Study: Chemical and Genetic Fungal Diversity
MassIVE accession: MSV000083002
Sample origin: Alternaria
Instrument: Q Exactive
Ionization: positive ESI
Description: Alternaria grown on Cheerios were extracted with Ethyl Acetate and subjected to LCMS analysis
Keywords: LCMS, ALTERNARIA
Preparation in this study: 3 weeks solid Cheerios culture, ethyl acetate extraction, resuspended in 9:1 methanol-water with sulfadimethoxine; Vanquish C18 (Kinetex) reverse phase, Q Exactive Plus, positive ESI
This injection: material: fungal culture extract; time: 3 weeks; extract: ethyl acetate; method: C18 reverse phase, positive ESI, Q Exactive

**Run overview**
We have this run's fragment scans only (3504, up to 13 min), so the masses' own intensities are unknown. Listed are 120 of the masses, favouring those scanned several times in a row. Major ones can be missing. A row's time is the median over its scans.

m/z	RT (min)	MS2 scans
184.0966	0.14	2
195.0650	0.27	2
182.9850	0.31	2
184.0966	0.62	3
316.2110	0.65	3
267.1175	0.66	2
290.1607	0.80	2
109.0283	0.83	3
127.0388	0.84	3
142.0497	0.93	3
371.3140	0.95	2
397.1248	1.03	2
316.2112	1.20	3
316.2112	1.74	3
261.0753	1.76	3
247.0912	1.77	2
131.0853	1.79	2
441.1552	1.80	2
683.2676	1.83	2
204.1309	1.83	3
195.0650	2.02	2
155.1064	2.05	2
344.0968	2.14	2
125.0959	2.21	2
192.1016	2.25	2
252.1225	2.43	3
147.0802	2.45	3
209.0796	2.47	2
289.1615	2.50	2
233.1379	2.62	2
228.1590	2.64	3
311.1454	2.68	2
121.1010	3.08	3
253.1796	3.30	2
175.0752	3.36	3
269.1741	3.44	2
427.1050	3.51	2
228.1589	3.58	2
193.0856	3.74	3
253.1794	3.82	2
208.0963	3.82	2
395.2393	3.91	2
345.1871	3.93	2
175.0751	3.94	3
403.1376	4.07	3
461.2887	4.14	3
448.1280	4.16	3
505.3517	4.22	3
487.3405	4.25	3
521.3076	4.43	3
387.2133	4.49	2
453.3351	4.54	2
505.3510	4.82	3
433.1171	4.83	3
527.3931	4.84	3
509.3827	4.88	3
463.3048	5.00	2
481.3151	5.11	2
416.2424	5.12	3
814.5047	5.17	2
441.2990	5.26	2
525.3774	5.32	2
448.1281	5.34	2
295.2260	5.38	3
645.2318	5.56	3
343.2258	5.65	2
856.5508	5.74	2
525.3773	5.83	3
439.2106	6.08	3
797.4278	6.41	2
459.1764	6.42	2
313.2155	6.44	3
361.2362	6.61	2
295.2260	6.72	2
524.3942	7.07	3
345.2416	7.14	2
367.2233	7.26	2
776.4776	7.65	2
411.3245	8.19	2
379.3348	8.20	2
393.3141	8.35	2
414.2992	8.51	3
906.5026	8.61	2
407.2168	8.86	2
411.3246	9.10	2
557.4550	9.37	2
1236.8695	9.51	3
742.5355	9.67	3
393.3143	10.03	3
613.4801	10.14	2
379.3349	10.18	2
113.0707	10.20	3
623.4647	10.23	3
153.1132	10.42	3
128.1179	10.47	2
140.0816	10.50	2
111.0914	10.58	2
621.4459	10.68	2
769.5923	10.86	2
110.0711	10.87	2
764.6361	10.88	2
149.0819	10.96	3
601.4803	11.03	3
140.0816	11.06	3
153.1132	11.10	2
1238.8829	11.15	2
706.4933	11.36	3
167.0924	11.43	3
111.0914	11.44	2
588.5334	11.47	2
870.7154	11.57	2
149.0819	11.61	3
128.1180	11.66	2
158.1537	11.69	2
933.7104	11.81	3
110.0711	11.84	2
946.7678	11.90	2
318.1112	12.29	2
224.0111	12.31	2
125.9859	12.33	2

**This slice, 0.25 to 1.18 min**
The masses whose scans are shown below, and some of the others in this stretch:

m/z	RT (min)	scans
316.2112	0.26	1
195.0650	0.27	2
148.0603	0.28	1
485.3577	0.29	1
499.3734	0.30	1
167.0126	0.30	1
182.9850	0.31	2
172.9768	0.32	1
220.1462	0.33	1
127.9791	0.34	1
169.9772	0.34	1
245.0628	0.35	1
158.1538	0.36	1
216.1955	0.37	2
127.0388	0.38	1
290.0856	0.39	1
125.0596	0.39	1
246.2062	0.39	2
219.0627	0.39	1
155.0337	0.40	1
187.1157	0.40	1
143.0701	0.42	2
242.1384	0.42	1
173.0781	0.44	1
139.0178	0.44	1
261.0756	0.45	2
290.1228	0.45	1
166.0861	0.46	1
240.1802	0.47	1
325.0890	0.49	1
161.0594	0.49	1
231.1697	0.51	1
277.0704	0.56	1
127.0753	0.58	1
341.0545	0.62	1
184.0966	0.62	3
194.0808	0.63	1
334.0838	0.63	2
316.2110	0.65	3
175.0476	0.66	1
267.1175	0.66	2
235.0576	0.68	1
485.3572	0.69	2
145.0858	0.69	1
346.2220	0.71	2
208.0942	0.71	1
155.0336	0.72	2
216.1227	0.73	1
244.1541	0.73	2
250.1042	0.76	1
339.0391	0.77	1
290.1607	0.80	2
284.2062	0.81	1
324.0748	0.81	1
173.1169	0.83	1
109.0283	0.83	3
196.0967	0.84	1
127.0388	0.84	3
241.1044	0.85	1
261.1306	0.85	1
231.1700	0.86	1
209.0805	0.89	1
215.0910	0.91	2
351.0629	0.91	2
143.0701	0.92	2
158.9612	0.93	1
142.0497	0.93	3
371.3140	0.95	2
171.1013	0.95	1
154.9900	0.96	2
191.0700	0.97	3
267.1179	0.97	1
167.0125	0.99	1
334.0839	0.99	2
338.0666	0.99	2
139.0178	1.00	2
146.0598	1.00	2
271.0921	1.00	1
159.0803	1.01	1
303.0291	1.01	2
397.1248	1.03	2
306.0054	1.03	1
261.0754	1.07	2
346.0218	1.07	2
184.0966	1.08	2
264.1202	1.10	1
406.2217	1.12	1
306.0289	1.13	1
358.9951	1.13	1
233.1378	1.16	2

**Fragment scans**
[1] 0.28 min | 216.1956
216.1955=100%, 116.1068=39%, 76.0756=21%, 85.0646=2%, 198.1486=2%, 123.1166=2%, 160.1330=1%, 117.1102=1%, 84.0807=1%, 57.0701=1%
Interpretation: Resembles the [M+H]+ spectrum of 4-Hydroxy-1-(2-hydroxyethyl)-2,2,6,6-tetramethylpiperidine (CC1(C)CC(O)CC(C)(C)N1CCO, m/z 202.1802); the precursor differs by +CH2. (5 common, 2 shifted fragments) That gives C12H25NO2 ([M+H]+). Treat the relationship as a lead only.
Peaks: 216.1955 precursor; 123.1166 C9H15+; 116.1068 C6H14NO+ (C6H12O lost); 85.0646 C5H9O+ (C7H17NO lost); 84.0807 C5H10N+ (C7H16O2 lost); 76.0756 C3H10NO+ (C9H16O lost); 57.0701 C4H9+ (C8H17NO2 lost)

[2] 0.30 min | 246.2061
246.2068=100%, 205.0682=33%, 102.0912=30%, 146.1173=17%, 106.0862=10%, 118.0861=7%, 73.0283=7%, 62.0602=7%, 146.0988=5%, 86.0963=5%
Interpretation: C13H28NO3+; most likely C13H27NO3 as [M+H]+. No structure assigned.
Peaks: 246.2068 precursor; 146.1173 C7H16NO2+ (C6H12O lost); 118.0861 C5H12NO2+ (C8H16O lost); 106.0862 C4H12NO2+ (C9H16O lost); 102.0912 C5H12NO+ (C8H16O2 lost); 86.0963 C5H12N+ (C8H16O3 lost); 73.0283 C3H5O2+ (C10H23NO lost); 62.0602 C2H8NO+ (C11H20O2 lost)
Candidates for C13H27NO3 [M+H]+, with the chance of each: CC1(C)CC(O)CC(C)(C)N1CCOCCO (in silico) (13%); CC1CC(C)C(CN(CCO)CCO)C(O)C1 (4%); something else (83%)

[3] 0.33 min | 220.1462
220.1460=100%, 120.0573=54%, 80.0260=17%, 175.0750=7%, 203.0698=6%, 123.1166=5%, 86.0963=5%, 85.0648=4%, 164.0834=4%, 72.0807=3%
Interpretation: C11H23ClNO+; most likely C11H22ClNO as [M+H]+. No structure assigned.
Peaks: 220.1460 precursor; 164.0834 C7H15ClNO+ (C4H8 lost); 123.1166 C9H15+; 120.0573 C5H11ClN+ (C6H12O lost); 86.0963 C5H12N+ (C6H11ClO lost); 85.0648 C5H9O+ (C6H14ClN lost); 80.0260 C2H7ClN+ (C9H16O lost); 72.0807 C4H10N+ (C7H13ClO lost)
Candidates for C11H22ClNO [M+H]+, with the chance of each: CC1(C)CC(O)CC(C)(C)N1CCCl (in silico) (17%); something else (83%)

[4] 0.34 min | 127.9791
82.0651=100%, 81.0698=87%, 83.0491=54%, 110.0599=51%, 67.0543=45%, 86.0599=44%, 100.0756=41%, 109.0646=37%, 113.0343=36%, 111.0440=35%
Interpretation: No confident formula. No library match.

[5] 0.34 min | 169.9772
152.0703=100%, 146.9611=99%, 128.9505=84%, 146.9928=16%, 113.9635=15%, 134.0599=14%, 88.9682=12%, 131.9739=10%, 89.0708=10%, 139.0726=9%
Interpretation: Reads as iron adduct ion (FeC4H6N2O2+).

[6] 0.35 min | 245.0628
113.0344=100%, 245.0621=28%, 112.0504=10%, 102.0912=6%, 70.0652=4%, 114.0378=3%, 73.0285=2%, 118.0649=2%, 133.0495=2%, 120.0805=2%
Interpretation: Composition C8H14NaO7+; not identified further. Another ion of the same compound would help confirm this. Some main peaks are unassigned, so the spectrum may be mixed.

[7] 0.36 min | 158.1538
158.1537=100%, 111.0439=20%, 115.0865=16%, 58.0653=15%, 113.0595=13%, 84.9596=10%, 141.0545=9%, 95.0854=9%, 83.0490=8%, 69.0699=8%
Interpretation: Composition C9H20NO+; not identified further. This scan alone may not settle the call.

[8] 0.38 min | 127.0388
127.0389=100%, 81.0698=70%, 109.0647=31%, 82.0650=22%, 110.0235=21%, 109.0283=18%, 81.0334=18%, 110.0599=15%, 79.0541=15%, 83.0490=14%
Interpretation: Composition C6H7O3+; not identified further.

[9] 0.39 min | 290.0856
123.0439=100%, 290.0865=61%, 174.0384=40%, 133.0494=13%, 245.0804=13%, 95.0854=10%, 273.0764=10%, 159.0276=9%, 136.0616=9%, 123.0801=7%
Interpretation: C10H13N5NaO4+; most likely C10H13N5O4 as [M+Na]+. No structure assigned. This scan alone may not settle the call.
Peaks: 290.0865 precursor; 174.0384 C5H5N5NaO+ (C5H8O3 lost); 159.0276 C5H4N4NaO+ (C5H9NO3 lost); 136.0616 C5H6N5+ (C5H7NaO4 lost); 133.0494 C5H9O4+ (C5H4N5Na lost); 123.0439 C7H7O2+ (C3H6N5NaO2 lost); 95.0854 C7H11+ (C3H2N5NaO4 lost)
Candidates for C10H13N5O4 [M+Na]+, with the chance of each: 2'-Deoxyguanosine, N=c1nc(O)c2ncn(C3CC(O)C(CO)O3)c2[nH]1 (25%); Nc1nc(=O)c2ncn(C3OC(CO)CC3O)c2[nH]1 (5%); Nn1cnc2c(ncn2C2CC(O)C(CO)O2)c1=O (4%); 5-[6-(hydroxyamino)purin-9-yl]-2-(hydroxymethyl)oxolan-3-ol, OCC1OC(n2cnc3c(NO)ncnc32)CC1O (3%); something else (63%)

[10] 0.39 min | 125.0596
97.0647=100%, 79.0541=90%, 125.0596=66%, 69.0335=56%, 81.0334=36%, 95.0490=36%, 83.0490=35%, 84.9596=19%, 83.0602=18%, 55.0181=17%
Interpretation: Composition C7H9O2+; not identified further.
Peaks: 125.0596 precursor; 97.0647 C6H9O+ (CO lost); 95.0490 C6H7O+ (CH2O lost); 83.0490 C5H7O+ (C2H2O lost); 81.0334 C5H5O+ (C2H4O lost); 79.0541 C6H7+ (CH2O2 lost); 69.0335 C4H5O+ (C3H4O lost); 55.0181 C3H3O+ (C4H6O lost)

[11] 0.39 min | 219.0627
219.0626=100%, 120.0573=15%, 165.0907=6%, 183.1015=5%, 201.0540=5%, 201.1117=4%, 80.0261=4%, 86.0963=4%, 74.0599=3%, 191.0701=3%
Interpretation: Small ions: 86.0963 C5H12N+, 74.0599 C3H8NO+. Possible markers: 86.0963 (leucine or isoleucine immonium). No confident formula. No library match.

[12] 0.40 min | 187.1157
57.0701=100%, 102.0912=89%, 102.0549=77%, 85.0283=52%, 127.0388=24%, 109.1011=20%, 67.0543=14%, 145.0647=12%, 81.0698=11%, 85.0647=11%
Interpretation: Best ion formula, uncertain: C9H16NO3+. What was isolated is the M+1 isotope of that ion.

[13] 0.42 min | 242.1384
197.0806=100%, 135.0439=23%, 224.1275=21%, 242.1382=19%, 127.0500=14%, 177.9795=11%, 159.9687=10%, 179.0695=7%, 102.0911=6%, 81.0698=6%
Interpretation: Composition C12H20NO4+; not identified further.
Peaks: 242.1382 precursor; 224.1275 C12H18NO3+ (H2O lost); 197.0806 C10H13O4+ (C2H7N lost); 179.0695 C10H11O3+; 81.0698 C6H9+ (C6H11NO4 lost)

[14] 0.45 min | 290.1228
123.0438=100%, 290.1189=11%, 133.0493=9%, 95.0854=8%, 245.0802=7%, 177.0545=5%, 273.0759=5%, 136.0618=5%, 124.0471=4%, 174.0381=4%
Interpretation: Composition C12H20NO7+; not identified further.
Peaks: 177.0545 C10H9O3+; 133.0493 C5H9O4+ (C7H11NO3 lost); 123.0438 C7H7O2+ (C5H13NO5 lost); 95.0854 C7H11+ (C5H9NO7 lost)

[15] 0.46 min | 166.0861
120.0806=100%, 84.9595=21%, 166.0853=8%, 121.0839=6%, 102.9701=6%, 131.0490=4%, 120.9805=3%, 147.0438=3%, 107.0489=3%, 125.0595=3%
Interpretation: Composition C9H12NO2+; not identified further.
Peaks: 166.0853 precursor; 120.0806 C8H10N+ (CH2O2 lost)

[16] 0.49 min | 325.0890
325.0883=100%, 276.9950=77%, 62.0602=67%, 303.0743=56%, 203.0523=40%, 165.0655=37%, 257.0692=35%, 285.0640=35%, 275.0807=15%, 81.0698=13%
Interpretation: Small ions: 81.0698 C6H9+, 62.0602 C2H8NO+. No confident formula. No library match.

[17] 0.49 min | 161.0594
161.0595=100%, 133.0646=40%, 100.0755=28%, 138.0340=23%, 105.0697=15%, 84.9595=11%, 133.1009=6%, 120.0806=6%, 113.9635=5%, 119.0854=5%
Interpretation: Mass differences fit CO to 133.0646. Small ions: 105.0697 C8H9+, 100.0755 C5H10NO+. No confident formula. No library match.

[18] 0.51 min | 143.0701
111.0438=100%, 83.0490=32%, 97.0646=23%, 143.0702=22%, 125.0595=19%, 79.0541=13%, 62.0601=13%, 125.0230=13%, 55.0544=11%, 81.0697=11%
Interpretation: Composition C7H11O3+; not identified further.
Peaks: 143.0702 precursor; 125.0595 C7H9O2+ (H2O lost); 111.0438 C6H7O2+ (CH4O lost); 97.0646 C6H9O+ (CH2O2 lost); 83.0490 C5H7O+ (C2H4O2 lost); 81.0697 C6H9+ (CH2O3 lost); 79.0541 C6H7+ (CH2O2 + H2O lost); 55.0544 C4H7+ (C3H4O3 lost)

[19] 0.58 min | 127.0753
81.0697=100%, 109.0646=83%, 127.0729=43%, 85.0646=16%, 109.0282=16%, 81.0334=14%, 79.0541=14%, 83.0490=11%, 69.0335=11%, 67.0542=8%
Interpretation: Composition C7H11O2+; not identified further.
Peaks: 109.0646 C7H9O+ (H2O lost); 85.0646 C5H9O+ (C2H2O lost); 83.0490 C5H7O+ (C2H4O lost); 81.0697 C6H9+ (CH2O2 lost); 81.0334 C5H5O+ (C2H6O lost); 79.0541 C6H7+ (CH4O2 lost); 69.0335 C4H5O+ (C3H6O lost); 67.0542 C5H7+ (C2H4O2 lost)

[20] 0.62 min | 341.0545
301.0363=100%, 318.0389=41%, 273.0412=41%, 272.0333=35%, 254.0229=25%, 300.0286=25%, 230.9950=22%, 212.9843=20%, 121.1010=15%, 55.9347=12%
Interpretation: Reads as iron adduct ion (FeC13H19NO6+).

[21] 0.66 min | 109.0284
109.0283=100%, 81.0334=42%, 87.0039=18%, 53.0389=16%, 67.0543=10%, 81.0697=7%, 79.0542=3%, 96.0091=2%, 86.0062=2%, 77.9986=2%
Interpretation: [M+H-H2O]+ of C6H6O3; best candidate, uncertain: 5-Hydroxymethyl-2-furancarboxaldehyde, O=Cc1ccc(CO)o1.
Peaks: 109.0283 precursor; 81.0334 C5H5O+ (CO lost); 53.0389 C4H5+ (C2O2 lost)
Candidates, with the chance of each: 5-Hydroxymethyl-2-furancarboxaldehyde, O=Cc1ccc(CO)o1 as [M+H-H2O]+ (55%); 1,4-benzoquinone, O=C1C=CC(=O)C=C1 as [M+H]+ (4%); something else (41%)

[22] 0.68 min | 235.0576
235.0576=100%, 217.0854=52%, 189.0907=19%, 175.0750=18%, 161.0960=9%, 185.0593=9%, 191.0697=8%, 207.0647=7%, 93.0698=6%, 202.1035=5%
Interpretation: Best ion formula, uncertain: C10H12NaO5+. Another ion of the same compound would help confirm this.

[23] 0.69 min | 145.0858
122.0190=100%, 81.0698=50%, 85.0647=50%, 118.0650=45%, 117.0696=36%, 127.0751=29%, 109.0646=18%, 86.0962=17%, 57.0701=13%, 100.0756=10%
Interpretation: Mass differences fit H2O to 127.0751, 2 H2O to 109.0646, C2H4O2 to 85.0647, CH2O2 + H2O to 81.0698. Small ions: 127.0751 C7H11O2+, 100.0756 C5H10NO+, 85.0647 C5H9O+, 81.0698 C6H9+, 57.0701 C4H9+. No confident formula. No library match.

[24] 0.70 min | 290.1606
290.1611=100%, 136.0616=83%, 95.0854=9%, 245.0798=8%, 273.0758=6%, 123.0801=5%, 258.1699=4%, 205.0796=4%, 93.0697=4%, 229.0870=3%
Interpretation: Best ion formula, uncertain: C14H20N5O2+.
Peaks: 290.1611 precursor; 136.0616 C5H6N5+ (C9H14O2 lost); 123.0801 C8H11O+ (C6H9N5O lost); 95.0854 C7H11+ (C7H9N5O2 lost); 93.0697 C7H9+ (C7H11N5O2 lost)

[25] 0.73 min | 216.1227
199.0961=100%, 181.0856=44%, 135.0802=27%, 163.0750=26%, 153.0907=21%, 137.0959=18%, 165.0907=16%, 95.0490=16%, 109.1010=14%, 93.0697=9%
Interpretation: Composition C10H18NO4+; not identified further.
Peaks: 199.0961 C10H15O4+ (NH3 lost); 181.0856 C10H13O3+ (H2O + NH3 lost); 163.0750 C10H11O2+ (2 H2O + NH3 lost); 153.0907 C9H13O2+ (CH5NO2 lost); 137.0959 C9H13O+ (CH5NO3 lost); 135.0802 C9H11O+; 109.1010 C8H13+ (C2H5NO4 lost); 95.0490 C6H7O+ (C4H11NO3 lost); 93.0697 C7H9+ (C3H9NO4 lost)

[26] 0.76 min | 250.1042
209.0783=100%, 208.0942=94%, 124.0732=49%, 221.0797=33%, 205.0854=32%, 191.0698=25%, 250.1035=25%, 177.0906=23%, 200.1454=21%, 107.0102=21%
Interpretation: Best ion formula, uncertain: C11H17NNaO4+.
Peaks: 250.1035 precursor; 209.0783 C9H14NaO4+ (C2H3N lost); 208.0942 C9H15NNaO3+ (C2H2O lost); 191.0698 C11H11O3+; 177.0906 C11H13O2+; 124.0732 C5H11NNaO+ (C6H6O3 lost); 107.0102 C4H4NaO2+ (C7H13NO2 lost)

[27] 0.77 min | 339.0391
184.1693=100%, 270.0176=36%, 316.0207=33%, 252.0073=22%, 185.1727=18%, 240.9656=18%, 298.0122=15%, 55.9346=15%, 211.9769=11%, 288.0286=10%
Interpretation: No confident formula. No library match.

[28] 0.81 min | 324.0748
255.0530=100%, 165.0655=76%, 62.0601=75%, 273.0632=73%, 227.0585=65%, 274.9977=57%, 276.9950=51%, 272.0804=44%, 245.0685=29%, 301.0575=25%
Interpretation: Small ions: 62.0601 C2H8NO+. No confident formula. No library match.

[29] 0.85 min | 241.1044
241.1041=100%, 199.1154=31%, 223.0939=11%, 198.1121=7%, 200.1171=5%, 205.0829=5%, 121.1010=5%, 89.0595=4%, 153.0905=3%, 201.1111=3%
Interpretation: Best ion formula, uncertain: C10H18NaO5+. Another ion of the same compound would help confirm this.

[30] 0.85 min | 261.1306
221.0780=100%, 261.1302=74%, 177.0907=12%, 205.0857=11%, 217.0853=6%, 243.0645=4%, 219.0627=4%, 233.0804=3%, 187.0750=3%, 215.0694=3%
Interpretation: Composition C10H22NaO6+; not identified further. Another ion of the same compound would help confirm this. Some main peaks are unassigned, so the spectrum may be mixed.

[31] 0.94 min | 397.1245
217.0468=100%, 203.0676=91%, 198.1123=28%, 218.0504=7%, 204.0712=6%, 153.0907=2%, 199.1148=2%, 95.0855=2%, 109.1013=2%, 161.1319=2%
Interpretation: C20H22NaO7+; most likely C20H22O7 as [M+Na]+. No structure assigned.
Peaks: 217.0468 C10H10NaO4+ (C10H12O3 lost); 203.0676 C10H12NaO3+ (C10H10O4 lost)

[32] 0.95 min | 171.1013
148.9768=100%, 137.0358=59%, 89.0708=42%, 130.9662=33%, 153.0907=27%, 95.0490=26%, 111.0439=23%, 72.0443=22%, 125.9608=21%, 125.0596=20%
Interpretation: C9H15O3+; most likely C9H14O3 as [M+H]+. No structure assigned.

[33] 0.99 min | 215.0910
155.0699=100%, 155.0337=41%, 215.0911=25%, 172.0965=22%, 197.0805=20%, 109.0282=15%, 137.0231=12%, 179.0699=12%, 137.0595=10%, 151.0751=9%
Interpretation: C10H15O5+; most likely C10H14O5 as [M+H]+. No structure assigned.
Peaks: 215.0911 precursor; 197.0805 C10H13O4+ (H2O lost); 179.0699 C10H11O3+ (2 H2O lost); 155.0699 C8H11O3+ (C2H4O2 lost); 155.0337 C7H7O4+ (C3H8O lost); 151.0751 C9H11O2+ (CH2O2 + H2O lost); 137.0595 C8H9O2+ (C2H6O3 lost); 137.0231 C7H5O3+; 109.0282 C6H5O2+ (C4H10O3 lost)

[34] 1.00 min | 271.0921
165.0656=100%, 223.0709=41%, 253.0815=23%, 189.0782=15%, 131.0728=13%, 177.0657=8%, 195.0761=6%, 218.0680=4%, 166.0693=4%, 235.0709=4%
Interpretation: [M+H]+ of C11H14N2O6; best candidate, uncertain: O=C(CO)NC(CO)C(O)c1ccc([N+](=O)[O-])cc1. Likely class: Benzene and substituted derivatives.
Peaks: 253.0815 C11H13N2O5+ (H2O lost); 223.0709 C10H11N2O4+ (CH4O2 lost); 195.0761 C9H11N2O3+ (C2H4O3 lost); 177.0657 C9H9N2O2+ (C2H6O4 lost); 165.0656 C8H9N2O2+ (C3H6O4 lost); 131.0728 C9H9N+•
Candidates for C11H14N2O6 [M+H]+, with the chance of each: O=C(CO)NC(CO)C(O)c1ccc([N+](=O)[O-])cc1 (67%); something else (33%)

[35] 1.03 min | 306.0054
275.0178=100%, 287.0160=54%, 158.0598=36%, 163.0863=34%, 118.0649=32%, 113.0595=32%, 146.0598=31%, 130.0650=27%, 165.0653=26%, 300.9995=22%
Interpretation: No confident formula. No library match.

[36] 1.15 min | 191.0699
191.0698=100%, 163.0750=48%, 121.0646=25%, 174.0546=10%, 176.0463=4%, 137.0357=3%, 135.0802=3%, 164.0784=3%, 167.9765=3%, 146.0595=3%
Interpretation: Composition C11H11O3+; not identified further.
Peaks: 191.0698 precursor; 163.0750 C10H11O2+ (CO lost); 135.0802 C9H11O+ (C2O2 lost); 121.0646 C8H9O+ (C3H2O2 lost)

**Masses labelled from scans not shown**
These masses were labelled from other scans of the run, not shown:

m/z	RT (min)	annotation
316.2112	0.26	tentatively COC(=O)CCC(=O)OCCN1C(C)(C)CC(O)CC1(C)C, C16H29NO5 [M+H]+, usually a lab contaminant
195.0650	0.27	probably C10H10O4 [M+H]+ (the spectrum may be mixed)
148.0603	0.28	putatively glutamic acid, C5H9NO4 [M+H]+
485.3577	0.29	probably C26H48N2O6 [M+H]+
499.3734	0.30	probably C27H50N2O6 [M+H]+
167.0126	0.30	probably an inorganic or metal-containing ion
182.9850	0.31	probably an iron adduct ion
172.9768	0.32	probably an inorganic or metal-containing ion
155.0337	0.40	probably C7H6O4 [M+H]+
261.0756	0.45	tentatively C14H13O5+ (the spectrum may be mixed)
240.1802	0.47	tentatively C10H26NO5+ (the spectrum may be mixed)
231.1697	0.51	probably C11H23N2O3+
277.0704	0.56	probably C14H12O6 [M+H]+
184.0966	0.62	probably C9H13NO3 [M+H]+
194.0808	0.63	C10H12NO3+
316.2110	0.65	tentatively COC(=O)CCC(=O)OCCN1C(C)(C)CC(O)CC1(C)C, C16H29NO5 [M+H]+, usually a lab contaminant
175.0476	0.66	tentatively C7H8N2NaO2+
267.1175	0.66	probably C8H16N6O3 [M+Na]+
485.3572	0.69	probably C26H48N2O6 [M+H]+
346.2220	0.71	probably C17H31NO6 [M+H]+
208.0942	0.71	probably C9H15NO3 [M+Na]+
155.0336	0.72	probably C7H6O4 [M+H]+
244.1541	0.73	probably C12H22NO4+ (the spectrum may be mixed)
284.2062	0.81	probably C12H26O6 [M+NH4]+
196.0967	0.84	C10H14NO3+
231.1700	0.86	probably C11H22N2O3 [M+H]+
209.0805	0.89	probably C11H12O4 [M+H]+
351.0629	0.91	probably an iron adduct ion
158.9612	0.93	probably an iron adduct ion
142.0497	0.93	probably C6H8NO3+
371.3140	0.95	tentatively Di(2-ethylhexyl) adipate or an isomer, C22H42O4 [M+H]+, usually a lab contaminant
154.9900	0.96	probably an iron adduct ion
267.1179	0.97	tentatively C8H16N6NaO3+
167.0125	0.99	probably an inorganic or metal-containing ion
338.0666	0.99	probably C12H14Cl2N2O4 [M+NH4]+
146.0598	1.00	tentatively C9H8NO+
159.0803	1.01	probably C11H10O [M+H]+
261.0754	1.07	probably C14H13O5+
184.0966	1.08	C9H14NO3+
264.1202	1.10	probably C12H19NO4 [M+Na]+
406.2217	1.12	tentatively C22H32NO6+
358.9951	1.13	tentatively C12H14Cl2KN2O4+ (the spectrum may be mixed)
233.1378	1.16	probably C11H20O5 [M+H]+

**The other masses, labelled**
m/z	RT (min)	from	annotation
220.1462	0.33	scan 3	probably C11H22ClNO [M+H]+
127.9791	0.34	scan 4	no label
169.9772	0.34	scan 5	probably an iron adduct ion
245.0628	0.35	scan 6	probably C8H14NaO7+ (the spectrum may be mixed)
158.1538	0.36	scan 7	probably C9H20NO+
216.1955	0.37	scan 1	probably C12H25NO2 [M+H]+
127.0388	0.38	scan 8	probably C6H7O3+
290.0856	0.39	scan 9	probably C10H13N5O4 [M+Na]+
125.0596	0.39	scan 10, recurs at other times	C7H9O2+ (perhaps background, or a peak's tail)
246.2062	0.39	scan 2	probably C13H27NO3 [M+H]+
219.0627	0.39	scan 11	no label
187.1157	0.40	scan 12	perhaps an isotope peak of C9H16NO3+
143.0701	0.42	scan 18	C7H11O3+
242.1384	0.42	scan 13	C12H20NO4+
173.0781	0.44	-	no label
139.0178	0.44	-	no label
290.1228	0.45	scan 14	C12H20NO7+
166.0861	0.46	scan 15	C9H12NO2+
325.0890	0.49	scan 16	no label
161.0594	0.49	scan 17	no label
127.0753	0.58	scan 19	C7H11O2+
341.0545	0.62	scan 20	probably an iron adduct ion
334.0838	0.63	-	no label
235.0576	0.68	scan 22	tentatively C10H12NaO5+
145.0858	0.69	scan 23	no label
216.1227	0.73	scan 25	C10H18NO4+
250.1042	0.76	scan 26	tentatively C11H17NNaO4+
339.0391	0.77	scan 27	no label
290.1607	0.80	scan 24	tentatively C14H20N5O2+
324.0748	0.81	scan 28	no label
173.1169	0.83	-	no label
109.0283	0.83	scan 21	tentatively 5-Hydroxymethyl-2-furancarboxaldehyde, C6H6O3 [M+H-H2O]+
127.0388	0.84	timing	probably [M+H]+ of the molecule that gives 109.0283 (tentatively 5-Hydroxymethyl-2-furancarboxaldehyde)
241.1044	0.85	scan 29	tentatively C10H18NaO5+
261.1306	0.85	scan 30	probably C10H22NaO6+ (the spectrum may be mixed)
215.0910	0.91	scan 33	probably C10H14O5 [M+H]+
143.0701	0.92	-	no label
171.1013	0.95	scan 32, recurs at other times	probably C9H14O3 [M+H]+ (perhaps background, or a peak's tail)
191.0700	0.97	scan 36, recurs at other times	C11H11O3+ (perhaps background, or a peak's tail)
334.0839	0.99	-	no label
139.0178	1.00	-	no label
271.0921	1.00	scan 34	tentatively O=C(CO)NC(CO)C(O)c1ccc([N+](=O)[O-])cc1, C11H14N2O6 [M+H]+
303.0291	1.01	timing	probably [M+H-H2O]+ of the molecule that gives 338.0666 (C12H14Cl2N2O4)
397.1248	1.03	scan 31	probably C20H22O7 [M+Na]+
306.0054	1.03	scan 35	no label
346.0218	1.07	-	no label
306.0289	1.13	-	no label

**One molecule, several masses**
- At 0.83 min, 2 masses probably come from one molecule, tentatively 5-Hydroxymethyl-2-furancarboxaldehyde (C6H6O3): 109.0283 [M+H-H2O]+ and 127.0388 [M+H]+.
- At 0.99 min, 2 masses probably come from one molecule, C12H14Cl2N2O4: 338.0666 [M+NH4]+ and 303.0291 [M+H-H2O]+.